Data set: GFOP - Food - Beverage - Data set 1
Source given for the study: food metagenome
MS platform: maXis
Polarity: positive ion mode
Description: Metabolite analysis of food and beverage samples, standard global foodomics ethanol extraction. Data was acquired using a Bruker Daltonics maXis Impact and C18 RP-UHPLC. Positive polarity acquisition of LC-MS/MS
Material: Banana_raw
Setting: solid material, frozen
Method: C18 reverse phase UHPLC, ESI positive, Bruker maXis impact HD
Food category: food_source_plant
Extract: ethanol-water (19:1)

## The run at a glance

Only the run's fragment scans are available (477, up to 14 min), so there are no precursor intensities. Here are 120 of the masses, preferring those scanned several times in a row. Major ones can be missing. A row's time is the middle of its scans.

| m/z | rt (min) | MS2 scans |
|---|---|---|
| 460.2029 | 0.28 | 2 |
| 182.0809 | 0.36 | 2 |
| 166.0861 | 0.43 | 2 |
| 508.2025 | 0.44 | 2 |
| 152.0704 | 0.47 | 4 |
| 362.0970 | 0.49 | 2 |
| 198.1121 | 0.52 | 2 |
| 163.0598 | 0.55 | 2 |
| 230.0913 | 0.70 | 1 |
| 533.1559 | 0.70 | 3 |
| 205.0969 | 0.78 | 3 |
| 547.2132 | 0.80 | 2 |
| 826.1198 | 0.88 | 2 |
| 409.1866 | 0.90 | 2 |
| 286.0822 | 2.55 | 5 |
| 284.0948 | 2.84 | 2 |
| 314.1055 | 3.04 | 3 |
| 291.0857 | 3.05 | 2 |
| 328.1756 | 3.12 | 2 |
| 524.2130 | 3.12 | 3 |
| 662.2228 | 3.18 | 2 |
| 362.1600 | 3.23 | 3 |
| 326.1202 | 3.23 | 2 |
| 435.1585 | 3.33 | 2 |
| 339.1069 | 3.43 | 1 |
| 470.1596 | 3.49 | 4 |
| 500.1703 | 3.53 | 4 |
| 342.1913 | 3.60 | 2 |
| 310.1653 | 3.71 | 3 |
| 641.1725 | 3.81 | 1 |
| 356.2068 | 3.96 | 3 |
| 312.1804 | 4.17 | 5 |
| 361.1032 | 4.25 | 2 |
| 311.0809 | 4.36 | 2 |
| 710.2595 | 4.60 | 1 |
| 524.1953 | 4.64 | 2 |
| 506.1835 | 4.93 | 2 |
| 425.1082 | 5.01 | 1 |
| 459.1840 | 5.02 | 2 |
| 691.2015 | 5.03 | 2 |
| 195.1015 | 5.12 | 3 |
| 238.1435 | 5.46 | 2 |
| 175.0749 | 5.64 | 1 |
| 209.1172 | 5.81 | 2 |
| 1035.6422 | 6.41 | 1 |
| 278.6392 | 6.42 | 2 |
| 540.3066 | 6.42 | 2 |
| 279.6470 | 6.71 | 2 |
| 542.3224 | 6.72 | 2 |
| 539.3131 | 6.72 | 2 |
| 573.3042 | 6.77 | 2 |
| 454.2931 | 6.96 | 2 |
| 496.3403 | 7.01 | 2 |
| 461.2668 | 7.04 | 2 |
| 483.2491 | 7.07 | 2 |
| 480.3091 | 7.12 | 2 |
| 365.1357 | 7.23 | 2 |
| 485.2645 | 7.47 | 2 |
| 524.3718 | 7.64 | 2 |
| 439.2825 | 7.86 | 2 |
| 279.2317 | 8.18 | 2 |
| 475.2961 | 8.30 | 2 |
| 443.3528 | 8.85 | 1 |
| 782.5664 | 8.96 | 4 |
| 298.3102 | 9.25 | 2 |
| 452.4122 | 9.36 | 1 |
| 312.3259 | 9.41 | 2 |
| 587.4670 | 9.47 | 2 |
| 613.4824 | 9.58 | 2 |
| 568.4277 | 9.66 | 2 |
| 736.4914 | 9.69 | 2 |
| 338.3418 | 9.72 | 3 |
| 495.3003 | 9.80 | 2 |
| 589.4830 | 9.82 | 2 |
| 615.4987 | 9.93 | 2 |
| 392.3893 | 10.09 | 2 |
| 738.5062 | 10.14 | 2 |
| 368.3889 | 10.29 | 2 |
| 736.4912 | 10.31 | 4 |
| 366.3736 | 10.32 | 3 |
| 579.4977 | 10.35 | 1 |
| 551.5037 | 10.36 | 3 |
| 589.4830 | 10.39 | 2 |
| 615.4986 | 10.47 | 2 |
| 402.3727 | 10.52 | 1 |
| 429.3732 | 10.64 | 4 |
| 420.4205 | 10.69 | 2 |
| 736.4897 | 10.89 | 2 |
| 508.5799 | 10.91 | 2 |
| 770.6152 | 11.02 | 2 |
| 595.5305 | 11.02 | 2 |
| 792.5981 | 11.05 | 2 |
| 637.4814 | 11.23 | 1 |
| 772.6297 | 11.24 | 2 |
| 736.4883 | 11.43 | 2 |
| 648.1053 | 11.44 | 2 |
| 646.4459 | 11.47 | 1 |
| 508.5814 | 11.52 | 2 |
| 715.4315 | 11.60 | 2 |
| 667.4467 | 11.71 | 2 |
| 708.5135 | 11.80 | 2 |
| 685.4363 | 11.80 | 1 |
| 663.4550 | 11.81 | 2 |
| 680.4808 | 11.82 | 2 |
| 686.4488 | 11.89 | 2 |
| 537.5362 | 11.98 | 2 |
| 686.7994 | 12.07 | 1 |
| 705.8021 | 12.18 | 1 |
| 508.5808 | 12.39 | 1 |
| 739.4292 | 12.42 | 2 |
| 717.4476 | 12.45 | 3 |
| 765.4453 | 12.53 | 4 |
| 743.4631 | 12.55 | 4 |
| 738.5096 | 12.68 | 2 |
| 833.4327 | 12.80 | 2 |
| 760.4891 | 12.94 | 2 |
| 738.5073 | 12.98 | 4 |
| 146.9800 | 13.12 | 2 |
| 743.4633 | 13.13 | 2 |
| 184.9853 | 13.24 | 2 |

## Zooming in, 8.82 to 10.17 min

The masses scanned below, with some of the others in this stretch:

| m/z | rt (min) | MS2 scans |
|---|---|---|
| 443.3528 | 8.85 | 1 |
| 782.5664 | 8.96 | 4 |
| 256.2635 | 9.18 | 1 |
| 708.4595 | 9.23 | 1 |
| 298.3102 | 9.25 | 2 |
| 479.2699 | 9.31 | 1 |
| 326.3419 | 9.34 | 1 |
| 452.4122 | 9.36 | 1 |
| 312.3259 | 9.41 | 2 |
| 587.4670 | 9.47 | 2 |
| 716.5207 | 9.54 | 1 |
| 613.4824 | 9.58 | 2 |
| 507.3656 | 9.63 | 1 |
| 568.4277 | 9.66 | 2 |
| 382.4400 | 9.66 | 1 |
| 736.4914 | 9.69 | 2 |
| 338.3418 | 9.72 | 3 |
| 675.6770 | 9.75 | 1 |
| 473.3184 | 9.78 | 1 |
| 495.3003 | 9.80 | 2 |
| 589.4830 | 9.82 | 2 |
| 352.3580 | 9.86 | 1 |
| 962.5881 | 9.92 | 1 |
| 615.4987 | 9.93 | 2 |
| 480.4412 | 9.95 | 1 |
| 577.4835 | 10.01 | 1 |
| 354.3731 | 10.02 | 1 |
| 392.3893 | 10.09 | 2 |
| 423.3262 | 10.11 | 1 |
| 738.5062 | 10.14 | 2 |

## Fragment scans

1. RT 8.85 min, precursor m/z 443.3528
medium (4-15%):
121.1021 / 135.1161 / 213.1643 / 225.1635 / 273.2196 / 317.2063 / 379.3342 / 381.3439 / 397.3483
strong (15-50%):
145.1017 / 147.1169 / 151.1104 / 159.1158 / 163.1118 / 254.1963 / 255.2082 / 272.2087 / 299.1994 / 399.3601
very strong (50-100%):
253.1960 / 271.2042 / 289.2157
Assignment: Ion formula C29H47O3+; adduct and structure open. Estimated probability 0.98.
Peak assignments:
m/z 121.1021 C9H13+
m/z 135.1161 C10H15+
m/z 145.1017 C11H13+
m/z 147.1169 C11H15+
m/z 159.1158 C12H15+
m/z 163.1118 C11H15O+
m/z 213.1643 C16H21+
m/z 225.1635 C17H21+
m/z 253.1960 C19H25+
m/z 271.2042 C19H27O+
m/z 273.2196 C19H29O+
m/z 289.2157 C19H29O2+
m/z 299.1994 C20H27O2+
m/z 379.3342 C28H43+ (CH2O2 + H2O lost)
m/z 397.3483 C28H45O+ (CH2O2 lost)
m/z 399.3601 C28H47O+ (CO2 lost)

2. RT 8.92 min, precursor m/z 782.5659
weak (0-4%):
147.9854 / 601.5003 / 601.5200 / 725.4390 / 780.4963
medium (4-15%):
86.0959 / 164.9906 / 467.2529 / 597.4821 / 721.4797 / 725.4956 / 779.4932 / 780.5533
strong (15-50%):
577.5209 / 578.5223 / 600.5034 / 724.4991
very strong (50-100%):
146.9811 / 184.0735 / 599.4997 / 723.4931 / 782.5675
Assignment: Likely formula C42H82NO8P ([M+Na]+, ion C42H82NNaO8P+). Estimated probability 0.96. Class: Glycerophospholipids.
Peak assignments:
m/z 86.0959 C5H12N+
m/z 146.9811 C2H5NaO4P+
m/z 467.2529 C23H41NaO6P+
m/z 723.4931 C39H73NaO8P+ (C3H9N lost)
m/z 782.5675 precursor

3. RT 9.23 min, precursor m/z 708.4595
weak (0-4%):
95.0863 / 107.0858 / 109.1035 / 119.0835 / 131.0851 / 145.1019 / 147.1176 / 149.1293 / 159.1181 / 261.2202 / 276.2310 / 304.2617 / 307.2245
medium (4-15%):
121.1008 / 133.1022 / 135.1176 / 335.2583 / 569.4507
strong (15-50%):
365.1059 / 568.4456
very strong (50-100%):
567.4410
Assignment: Lipid: PE 34:6 (C39H66NO8P, [M+H]+).
Peak assignments:
m/z 121.1008 C9H13+
m/z 135.1176 C10H15+
m/z 335.2583 C21H35O3+
m/z 567.4410 C37H59O4+

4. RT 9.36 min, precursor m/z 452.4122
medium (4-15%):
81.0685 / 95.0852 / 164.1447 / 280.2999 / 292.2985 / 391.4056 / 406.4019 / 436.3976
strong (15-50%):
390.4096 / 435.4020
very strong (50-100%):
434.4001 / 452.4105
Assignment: Precursor loses H2O to 434.4001. Low-mass fragments fit 95.0852 C7H11+.

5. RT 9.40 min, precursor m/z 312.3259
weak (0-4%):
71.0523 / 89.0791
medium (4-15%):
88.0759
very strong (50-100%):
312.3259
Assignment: Ion formula C20H42NO+; adduct and structure open. Estimated probability 0.99.
Peak assignments:
m/z 88.0759 C4H10NO+
m/z 312.3259 precursor

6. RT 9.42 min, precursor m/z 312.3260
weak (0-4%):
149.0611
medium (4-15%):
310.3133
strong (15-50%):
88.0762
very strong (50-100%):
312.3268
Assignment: Ion formula C20H42NO+; adduct and structure open. Estimated probability 0.98.
Peak assignments:
m/z 88.0762 C4H10NO+
m/z 312.3268 precursor

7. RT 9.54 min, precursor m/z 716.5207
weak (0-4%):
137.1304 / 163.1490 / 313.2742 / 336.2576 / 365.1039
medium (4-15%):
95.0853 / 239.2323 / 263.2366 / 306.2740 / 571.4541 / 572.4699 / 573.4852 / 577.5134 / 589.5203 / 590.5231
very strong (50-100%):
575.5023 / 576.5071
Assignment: phosphatidylethanolamine; PE 34:2; C39H74NO8P; [M+H]+.
Peak assignments:
m/z 95.0853 C7H11+
m/z 263.2366 C18H31O+
m/z 572.4699 C36H62NO4+
m/z 573.4852 C37H65O4+
m/z 575.5023 C37H67O4+
m/z 589.5203 C38H69O4+

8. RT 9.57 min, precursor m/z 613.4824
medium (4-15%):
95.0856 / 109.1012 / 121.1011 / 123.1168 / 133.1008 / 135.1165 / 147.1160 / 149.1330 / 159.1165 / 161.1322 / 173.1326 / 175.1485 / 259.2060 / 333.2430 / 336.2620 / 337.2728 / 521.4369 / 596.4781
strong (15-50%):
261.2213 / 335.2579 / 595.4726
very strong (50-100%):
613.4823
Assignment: Ion formula C39H65O5+; adduct and structure open. Estimated probability 1.00. Class: Glycerolipids.
Peak assignments:
m/z 95.0856 C7H11+
m/z 109.1012 C8H13+
m/z 121.1011 C9H13+
m/z 123.1168 C9H15+
m/z 133.1008 C10H13+
m/z 135.1165 C10H15+
m/z 147.1160 C11H15+
m/z 149.1330 C11H17+
m/z 159.1165 C12H15+
m/z 161.1322 C12H17+
m/z 173.1326 C13H17+
m/z 175.1485 C13H19+
m/z 259.2060 C18H27O+
m/z 261.2213 C18H29O+
m/z 333.2430 C21H33O3+
m/z 335.2579 C21H35O3+
m/z 337.2728 C21H37O3+
m/z 521.4369 C36H57O2+ (C3H8O3 lost)
m/z 595.4726 C39H63O4+ (H2O lost)
m/z 613.4823 precursor

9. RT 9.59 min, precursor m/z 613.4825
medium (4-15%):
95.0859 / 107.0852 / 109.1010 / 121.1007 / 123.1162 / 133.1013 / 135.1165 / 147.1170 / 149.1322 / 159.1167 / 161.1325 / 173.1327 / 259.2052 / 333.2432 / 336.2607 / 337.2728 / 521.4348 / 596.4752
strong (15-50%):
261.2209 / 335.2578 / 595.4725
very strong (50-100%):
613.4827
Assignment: Ion formula C39H65O5+; adduct and structure open. Estimated probability 1.00. Class: Glycerolipids.
Peak assignments:
m/z 95.0859 C7H11+
m/z 107.0852 C8H11+
m/z 109.1010 C8H13+
m/z 121.1007 C9H13+
m/z 123.1162 C9H15+
m/z 133.1013 C10H13+
m/z 135.1165 C10H15+
m/z 147.1170 C11H15+
m/z 149.1322 C11H17+
m/z 159.1167 C12H15+
m/z 161.1325 C12H17+
m/z 173.1327 C13H17+
m/z 259.2052 C18H27O+
m/z 261.2209 C18H29O+
m/z 333.2432 C21H33O3+
m/z 335.2578 C21H35O3+
m/z 337.2728 C21H37O3+
m/z 521.4348 C36H57O2+ (C3H8O3 lost)
m/z 595.4725 C39H63O4+ (H2O lost)
m/z 613.4827 precursor

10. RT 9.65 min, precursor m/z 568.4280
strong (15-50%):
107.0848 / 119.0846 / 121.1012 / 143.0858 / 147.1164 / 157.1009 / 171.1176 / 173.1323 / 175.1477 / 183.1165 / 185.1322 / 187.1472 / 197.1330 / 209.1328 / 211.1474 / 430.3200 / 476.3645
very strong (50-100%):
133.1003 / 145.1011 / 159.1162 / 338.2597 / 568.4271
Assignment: Low-mass fragments fit 173.1323 C13H17+, 171.1176 C13H15+, 159.1162 C12H15+, 157.1009 C12H13+, 147.1164 C11H15+, 145.1011 C11H13+, 143.0858 C11H11+, 133.1003 C10H13+, 121.1012 C9H13+, 119.0846 C9H11+, 107.0848 C8H11+. Formula candidates: C36H59NO2P+, score 0.12.

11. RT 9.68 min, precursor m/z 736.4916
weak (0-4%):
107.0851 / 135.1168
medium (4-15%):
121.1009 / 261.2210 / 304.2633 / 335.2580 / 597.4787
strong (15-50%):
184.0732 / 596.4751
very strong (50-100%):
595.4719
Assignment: Ion formula C41H71NO8P+; adduct and structure open. Estimated probability 1.00. Class: Glycerophospholipids.
Peak assignments:
m/z 121.1009 C9H13+
m/z 184.0732 C5H15NO4P+
m/z 261.2210 C18H29O+
m/z 304.2633 C20H34NO+
m/z 335.2580 C21H35O3+
m/z 595.4719 C39H63O4+

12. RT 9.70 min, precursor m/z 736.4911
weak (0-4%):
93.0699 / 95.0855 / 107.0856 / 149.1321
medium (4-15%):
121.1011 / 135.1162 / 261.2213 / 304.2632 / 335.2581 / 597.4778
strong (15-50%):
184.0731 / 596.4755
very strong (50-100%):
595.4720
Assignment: Ion formula C41H71NO8P+; adduct and structure open. Estimated probability 1.00. Class: Glycerophospholipids.
Peak assignments:
m/z 121.1011 C9H13+
m/z 135.1162 C10H15+
m/z 184.0731 C5H15NO4P+
m/z 261.2213 C18H29O+
m/z 304.2632 C20H34NO+
m/z 335.2581 C21H35O3+
m/z 595.4720 C39H63O4+

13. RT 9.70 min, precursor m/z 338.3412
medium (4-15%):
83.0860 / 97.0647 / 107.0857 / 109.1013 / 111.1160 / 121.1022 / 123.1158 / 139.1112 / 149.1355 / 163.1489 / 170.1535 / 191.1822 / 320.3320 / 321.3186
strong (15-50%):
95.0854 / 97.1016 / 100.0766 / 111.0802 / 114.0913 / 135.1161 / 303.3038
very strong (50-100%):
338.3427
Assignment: Lipid FA 22:1 amide (C22H43NO, [M+H]+); chains and positions are not fixed. Estimated probability 0.94.
Peak assignments:
m/z 83.0860 C6H11+
m/z 95.0854 C7H11+
m/z 97.0647 C6H9O+
m/z 97.1016 C7H13+
m/z 100.0766 C5H10NO+
m/z 107.0857 C8H11+
m/z 109.1013 C8H13+
m/z 111.0802 C7H11O+
m/z 111.1160 C8H15+
m/z 114.0913 C6H12NO+
m/z 123.1158 C9H15+
m/z 135.1161 C10H15+
m/z 139.1112 C9H15O+
m/z 163.1489 C12H19+
m/z 170.1535 C10H20NO+
m/z 303.3038 C22H39+ (H2O + NH3 lost)
m/z 320.3320 C22H42N+ (H2O lost)
m/z 338.3427 precursor

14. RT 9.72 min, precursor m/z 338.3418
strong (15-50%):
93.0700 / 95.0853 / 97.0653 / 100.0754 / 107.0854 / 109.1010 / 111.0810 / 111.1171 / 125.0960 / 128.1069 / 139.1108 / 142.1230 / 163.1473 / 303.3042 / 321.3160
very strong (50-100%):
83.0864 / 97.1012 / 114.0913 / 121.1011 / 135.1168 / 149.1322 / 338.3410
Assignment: C22H43NO, seen as [M+H]+: FA 22:1 amide. Belongs to fatty acid amide.
Peak assignments:
m/z 83.0864 C6H11+
m/z 93.0700 C7H9+
m/z 95.0853 C7H11+
m/z 97.0653 C6H9O+
m/z 97.1012 C7H13+
m/z 100.0754 C5H10NO+
m/z 107.0854 C8H11+
m/z 109.1010 C8H13+
m/z 111.0810 C7H11O+
m/z 111.1171 C8H15+
m/z 114.0913 C6H12NO+
m/z 121.1011 C9H13+
m/z 125.0960 C8H13O+
m/z 128.1069 C7H14NO+
m/z 135.1168 C10H15+
m/z 139.1108 C9H15O+
m/z 142.1230 C8H16NO+
m/z 149.1322 C11H17+
m/z 163.1473 C12H19+
m/z 303.3042 C22H39+ (H2O + NH3 lost)
m/z 321.3160 C22H41O+ (NH3 lost)
m/z 338.3410 precursor

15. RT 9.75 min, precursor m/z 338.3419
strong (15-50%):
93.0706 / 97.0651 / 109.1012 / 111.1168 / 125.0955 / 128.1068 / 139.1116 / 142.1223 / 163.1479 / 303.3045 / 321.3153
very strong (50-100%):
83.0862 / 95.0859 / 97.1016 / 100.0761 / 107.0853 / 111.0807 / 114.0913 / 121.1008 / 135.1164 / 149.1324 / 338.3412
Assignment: Ion formula C22H44NO+; adduct and structure open. Estimated probability 1.00. Class: Fatty Acyls.
Peak assignments:
m/z 83.0862 C6H11+
m/z 93.0706 C7H9+
m/z 95.0859 C7H11+
m/z 97.0651 C6H9O+
m/z 97.1016 C7H13+
m/z 100.0761 C5H10NO+
m/z 107.0853 C8H11+
m/z 109.1012 C8H13+
m/z 111.0807 C7H11O+
m/z 111.1168 C8H15+
m/z 114.0913 C6H12NO+
m/z 121.1008 C9H13+
m/z 125.0955 C8H13O+
m/z 128.1068 C7H14NO+
m/z 135.1164 C10H15+
m/z 139.1116 C9H15O+
m/z 142.1223 C8H16NO+
m/z 149.1324 C11H17+
m/z 163.1479 C12H19+
m/z 303.3045 C22H39+ (H2O + NH3 lost)
m/z 321.3153 C22H41O+ (NH3 lost)
m/z 338.3412 precursor

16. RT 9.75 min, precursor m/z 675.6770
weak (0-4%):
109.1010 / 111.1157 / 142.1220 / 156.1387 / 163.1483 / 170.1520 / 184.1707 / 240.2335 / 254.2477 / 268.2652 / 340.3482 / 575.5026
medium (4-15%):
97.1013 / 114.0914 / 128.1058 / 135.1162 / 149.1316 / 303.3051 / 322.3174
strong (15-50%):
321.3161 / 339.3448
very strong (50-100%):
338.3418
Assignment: Elutes with scan 13, and the two masses fit one molecule, C22H43NO, as [M+H]+ there and [2M+H]+ here. The ion is then C44H87N2O2+.
Peak assignments:
m/z 97.1013 C7H13+
m/z 114.0914 C6H12NO+
m/z 135.1162 C10H15+
m/z 149.1316 C11H17+
m/z 303.3051 C22H39+
m/z 321.3161 C22H41O+
m/z 338.3418 C22H44NO+

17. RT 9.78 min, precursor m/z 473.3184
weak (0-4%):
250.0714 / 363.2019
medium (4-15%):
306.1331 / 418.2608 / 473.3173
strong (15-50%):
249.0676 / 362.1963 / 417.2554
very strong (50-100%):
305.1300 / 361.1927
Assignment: Likely formula C29H45O3P ([M+H]+, ion C29H46O3P+). Estimated probability 0.94. Class: Benzene and substituted derivatives.
Peak assignments:
m/z 249.0676 C13H14O3P+
m/z 305.1300 C17H22O3P+
m/z 361.1927 C21H30O3P+
m/z 417.2554 C25H38O3P+ (C4H8 lost)
m/z 473.3173 precursor
Possible structures for C29H45O3P [M+H]+ (probability):
25% CC(C)(C)c1ccc(OP(C)(=O)Oc2ccc(C(C)(C)C)cc2C(C)(C)C)c(C(C)(C)C)c1
14% bis(2,4-ditert-butylphenyl) methyl phosphite, COP(Oc1ccc(C(C)(C)C)cc1C(C)(C)C)Oc1ccc(C(C)(C)C)cc1C(C)(C)C
11% Cc1cc(C(C)(C)C)c(OP(O)Oc2ccc(C(C)(C)C)cc2C(C)(C)C)c(C(C)(C)C)c1
50% other

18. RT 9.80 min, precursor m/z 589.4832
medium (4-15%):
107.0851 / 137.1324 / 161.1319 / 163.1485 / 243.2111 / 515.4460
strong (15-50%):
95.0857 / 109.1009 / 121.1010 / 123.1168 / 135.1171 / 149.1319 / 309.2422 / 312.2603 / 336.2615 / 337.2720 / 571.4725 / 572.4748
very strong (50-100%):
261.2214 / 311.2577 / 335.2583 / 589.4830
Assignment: Ion formula C37H65O5+; adduct and structure open. Estimated probability 1.00. Class: Glycerolipids.
Peak assignments:
m/z 95.0857 C7H11+
m/z 107.0851 C8H11+
m/z 109.1009 C8H13+
m/z 121.1010 C9H13+
m/z 123.1168 C9H15+
m/z 135.1171 C10H15+
m/z 137.1324 C10H17+
m/z 149.1319 C11H17+
m/z 161.1319 C12H17+
m/z 163.1485 C12H19+
m/z 243.2111 C18H27+
m/z 261.2214 C18H29O+
m/z 309.2422 C19H33O3+
m/z 311.2577 C19H35O3+
m/z 335.2583 C21H35O3+
m/z 337.2720 C21H37O3+
m/z 515.4460 C34H59O3+ (C3H6O2 lost)
m/z 571.4725 C37H63O4+ (H2O lost)
m/z 589.4830 precursor

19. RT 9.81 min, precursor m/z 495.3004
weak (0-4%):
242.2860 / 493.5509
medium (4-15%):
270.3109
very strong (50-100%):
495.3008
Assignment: Appears at about the same time as scan 17, and the two masses fit one molecule, C29H45O3P, as [M+H]+ there and [M+Na]+ here. The ion is then C29H45NaO3P+.

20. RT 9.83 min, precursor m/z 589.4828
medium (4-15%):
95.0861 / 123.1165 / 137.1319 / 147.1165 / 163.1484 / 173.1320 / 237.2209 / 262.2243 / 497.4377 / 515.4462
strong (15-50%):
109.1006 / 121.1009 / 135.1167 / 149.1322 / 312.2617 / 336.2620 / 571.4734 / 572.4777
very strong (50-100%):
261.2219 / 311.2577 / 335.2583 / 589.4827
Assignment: Ion formula C37H65O5+; adduct and structure open. Estimated probability 1.00. Class: Glycerolipids.
Peak assignments:
m/z 95.0861 C7H11+
m/z 109.1006 C8H13+
m/z 121.1009 C9H13+
m/z 123.1165 C9H15+
m/z 135.1167 C10H15+
m/z 137.1319 C10H17+
m/z 147.1165 C11H15+
m/z 149.1322 C11H17+
m/z 163.1484 C12H19+
m/z 173.1320 C13H17+
m/z 237.2209 C16H29O+
m/z 261.2219 C18H29O+
m/z 311.2577 C19H35O3+
m/z 335.2583 C21H35O3+
m/z 497.4377 C34H57O2+ (C3H8O3 lost)
m/z 515.4462 C34H59O3+ (C3H6O2 lost)
m/z 571.4734 C37H63O4+ (H2O lost)
m/z 589.4827 precursor

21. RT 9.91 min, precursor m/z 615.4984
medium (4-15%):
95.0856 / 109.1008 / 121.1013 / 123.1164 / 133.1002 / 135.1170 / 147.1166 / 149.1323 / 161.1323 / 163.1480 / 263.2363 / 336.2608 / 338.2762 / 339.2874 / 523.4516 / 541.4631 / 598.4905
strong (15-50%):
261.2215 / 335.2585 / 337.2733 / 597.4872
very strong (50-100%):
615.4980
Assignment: Tentative composition C39H67O5+.
Peak assignments:
m/z 95.0856 C7H11+
m/z 109.1008 C8H13+
m/z 121.1013 C9H13+
m/z 123.1164 C9H15+
m/z 133.1002 C10H13+
m/z 135.1170 C10H15+
m/z 147.1166 C11H15+
m/z 149.1323 C11H17+
m/z 161.1323 C12H17+
m/z 163.1480 C12H19+
m/z 261.2215 C18H29O+
m/z 263.2363 C18H31O+
m/z 335.2585 C21H35O3+
m/z 337.2733 C21H37O3+
m/z 339.2874 C21H39O3+
m/z 523.4516 C36H59O2+ (C3H8O3 lost)
m/z 541.4631 C36H61O3+ (C3H6O2 lost)
m/z 597.4872 C39H65O4+ (H2O lost)
m/z 615.4980 precursor

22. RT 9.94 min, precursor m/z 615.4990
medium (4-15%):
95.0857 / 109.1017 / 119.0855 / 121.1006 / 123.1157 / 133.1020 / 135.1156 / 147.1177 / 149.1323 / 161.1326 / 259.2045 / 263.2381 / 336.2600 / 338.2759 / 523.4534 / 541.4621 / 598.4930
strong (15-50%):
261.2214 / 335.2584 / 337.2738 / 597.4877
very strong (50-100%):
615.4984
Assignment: Tentative composition C39H67O5+.
Peak assignments:
m/z 95.0857 C7H11+
m/z 109.1017 C8H13+
m/z 119.0855 C9H11+
m/z 121.1006 C9H13+
m/z 133.1020 C10H13+
m/z 147.1177 C11H15+
m/z 149.1323 C11H17+
m/z 161.1326 C12H17+
m/z 259.2045 C18H27O+
m/z 261.2214 C18H29O+
m/z 263.2381 C18H31O+
m/z 335.2584 C21H35O3+
m/z 337.2738 C21H37O3+
m/z 523.4534 C36H59O2+ (C3H8O3 lost)
m/z 541.4621 C36H61O3+ (C3H6O2 lost)
m/z 597.4877 C39H65O4+ (H2O lost)
m/z 615.4984 precursor

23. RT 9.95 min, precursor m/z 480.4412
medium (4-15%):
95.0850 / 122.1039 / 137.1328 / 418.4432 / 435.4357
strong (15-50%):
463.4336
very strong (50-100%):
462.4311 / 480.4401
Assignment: Ion formula C30H58NO3+; adduct and structure open. Estimated probability 0.99.
Peak assignments:
m/z 95.0850 C7H11+
m/z 137.1328 C10H17+
m/z 462.4311 C30H56NO2+ (H2O lost)
m/z 480.4401 precursor

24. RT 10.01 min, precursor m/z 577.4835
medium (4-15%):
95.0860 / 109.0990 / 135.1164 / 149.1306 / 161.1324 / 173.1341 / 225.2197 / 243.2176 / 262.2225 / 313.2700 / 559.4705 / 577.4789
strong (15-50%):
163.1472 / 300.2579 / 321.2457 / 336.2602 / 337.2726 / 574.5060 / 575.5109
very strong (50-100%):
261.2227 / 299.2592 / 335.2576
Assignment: Likely formula C36H64O5 ([M+H]+, ion C36H65O5+). Estimated probability 0.94. Class: Glycerolipids.
Peak assignments:
m/z 95.0860 C7H11+
m/z 135.1164 C10H15+
m/z 161.1324 C12H17+
m/z 163.1472 C12H19+
m/z 261.2227 C18H29O+
m/z 299.2592 C18H35O3+
m/z 335.2576 C21H35O3+
m/z 337.2726 C21H37O3+
m/z 559.4705 C36H63O4+ (H2O lost)
m/z 577.4789 precursor

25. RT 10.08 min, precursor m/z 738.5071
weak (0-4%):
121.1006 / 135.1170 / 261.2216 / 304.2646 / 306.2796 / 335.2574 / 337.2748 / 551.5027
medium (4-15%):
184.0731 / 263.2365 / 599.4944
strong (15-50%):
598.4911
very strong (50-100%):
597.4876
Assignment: Ion formula C41H73NO8P+; adduct and structure open. Estimated probability 1.00. Class: Glycerophospholipids.
Peak assignments:
m/z 184.0731 C5H15NO4P+
m/z 263.2365 C18H31O+
m/z 597.4876 C39H65O4+

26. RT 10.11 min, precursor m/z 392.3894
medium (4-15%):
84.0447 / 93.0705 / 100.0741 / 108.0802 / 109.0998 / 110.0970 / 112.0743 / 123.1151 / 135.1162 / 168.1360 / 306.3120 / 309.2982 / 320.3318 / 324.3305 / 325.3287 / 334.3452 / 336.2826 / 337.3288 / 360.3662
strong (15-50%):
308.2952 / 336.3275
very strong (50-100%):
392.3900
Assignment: Precursor loses C4H8 to 336.3275. Formula candidates: C26H50NO+, score 0.64. Top candidate: [M+H]+ of C26H49NO. Assuming C26H50NO+: assigned ions: 336.3275 C22H42NO+, 334.3452 C23H44N+, 320.3318 C22H42N+, 308.2952 C20H38NO+, 135.1162 C10H15+, 110.0970 C7H12N+, 108.0802 C7H10N+, 93.0705 C7H9+, 84.0447 C4H6NO+.

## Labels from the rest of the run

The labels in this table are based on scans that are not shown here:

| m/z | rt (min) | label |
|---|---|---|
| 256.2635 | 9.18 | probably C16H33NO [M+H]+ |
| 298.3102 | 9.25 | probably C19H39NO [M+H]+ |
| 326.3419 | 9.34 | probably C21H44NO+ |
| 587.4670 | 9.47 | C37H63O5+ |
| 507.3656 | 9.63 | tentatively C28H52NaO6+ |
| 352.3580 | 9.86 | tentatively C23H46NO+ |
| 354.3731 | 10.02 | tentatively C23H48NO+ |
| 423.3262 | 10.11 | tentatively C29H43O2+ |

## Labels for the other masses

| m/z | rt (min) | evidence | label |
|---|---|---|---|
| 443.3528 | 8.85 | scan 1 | C29H47O3+ |
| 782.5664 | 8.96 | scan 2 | probably C42H82NO8P [M+Na]+ |
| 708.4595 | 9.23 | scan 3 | PE 34:6, C39H66NO8P [M+H]+ |
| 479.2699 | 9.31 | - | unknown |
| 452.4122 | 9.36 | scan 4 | unknown |
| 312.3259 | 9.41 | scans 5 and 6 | C20H42NO+ |
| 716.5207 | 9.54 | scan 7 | PE 34:2, C39H74NO8P [M+H]+ |
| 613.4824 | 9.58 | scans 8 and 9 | C39H65O5+ |
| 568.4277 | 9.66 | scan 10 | unknown |
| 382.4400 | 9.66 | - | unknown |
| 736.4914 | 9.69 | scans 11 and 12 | C41H71NO8P+ |
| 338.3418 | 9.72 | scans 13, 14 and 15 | FA 22:1 amide, C22H43NO [M+H]+, usually a lab contaminant |
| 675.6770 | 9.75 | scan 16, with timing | probably [2M+H]+ of the molecule that gives 338.3418 (FA 22:1 amide), usually a lab contaminant |
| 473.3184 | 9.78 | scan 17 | probably C29H45O3P [M+H]+ |
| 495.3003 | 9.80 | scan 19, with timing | probably [M+Na]+ of the molecule that gives 473.3184 (C29H45O3P) |
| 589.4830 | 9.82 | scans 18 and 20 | C37H65O5+ |
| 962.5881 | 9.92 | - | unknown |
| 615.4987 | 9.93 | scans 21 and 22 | tentatively C39H67O5+ |
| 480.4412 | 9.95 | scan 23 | C30H58NO3+ |
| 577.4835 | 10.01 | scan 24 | probably C36H64O5 [M+H]+ |
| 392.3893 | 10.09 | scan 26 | unknown |
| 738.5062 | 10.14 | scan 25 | C41H73NO8P+ |

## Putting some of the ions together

- At 9.72 min, 2 masses probably come from one molecule, FA 22:1 amide (C22H43NO), usually a lab contaminant: 338.3418 [M+H]+ and 675.6770 [2M+H]+.
- At 9.78 min, 2 masses probably come from one molecule, C29H45O3P: 473.3184 [M+H]+ and 495.3003 [M+Na]+.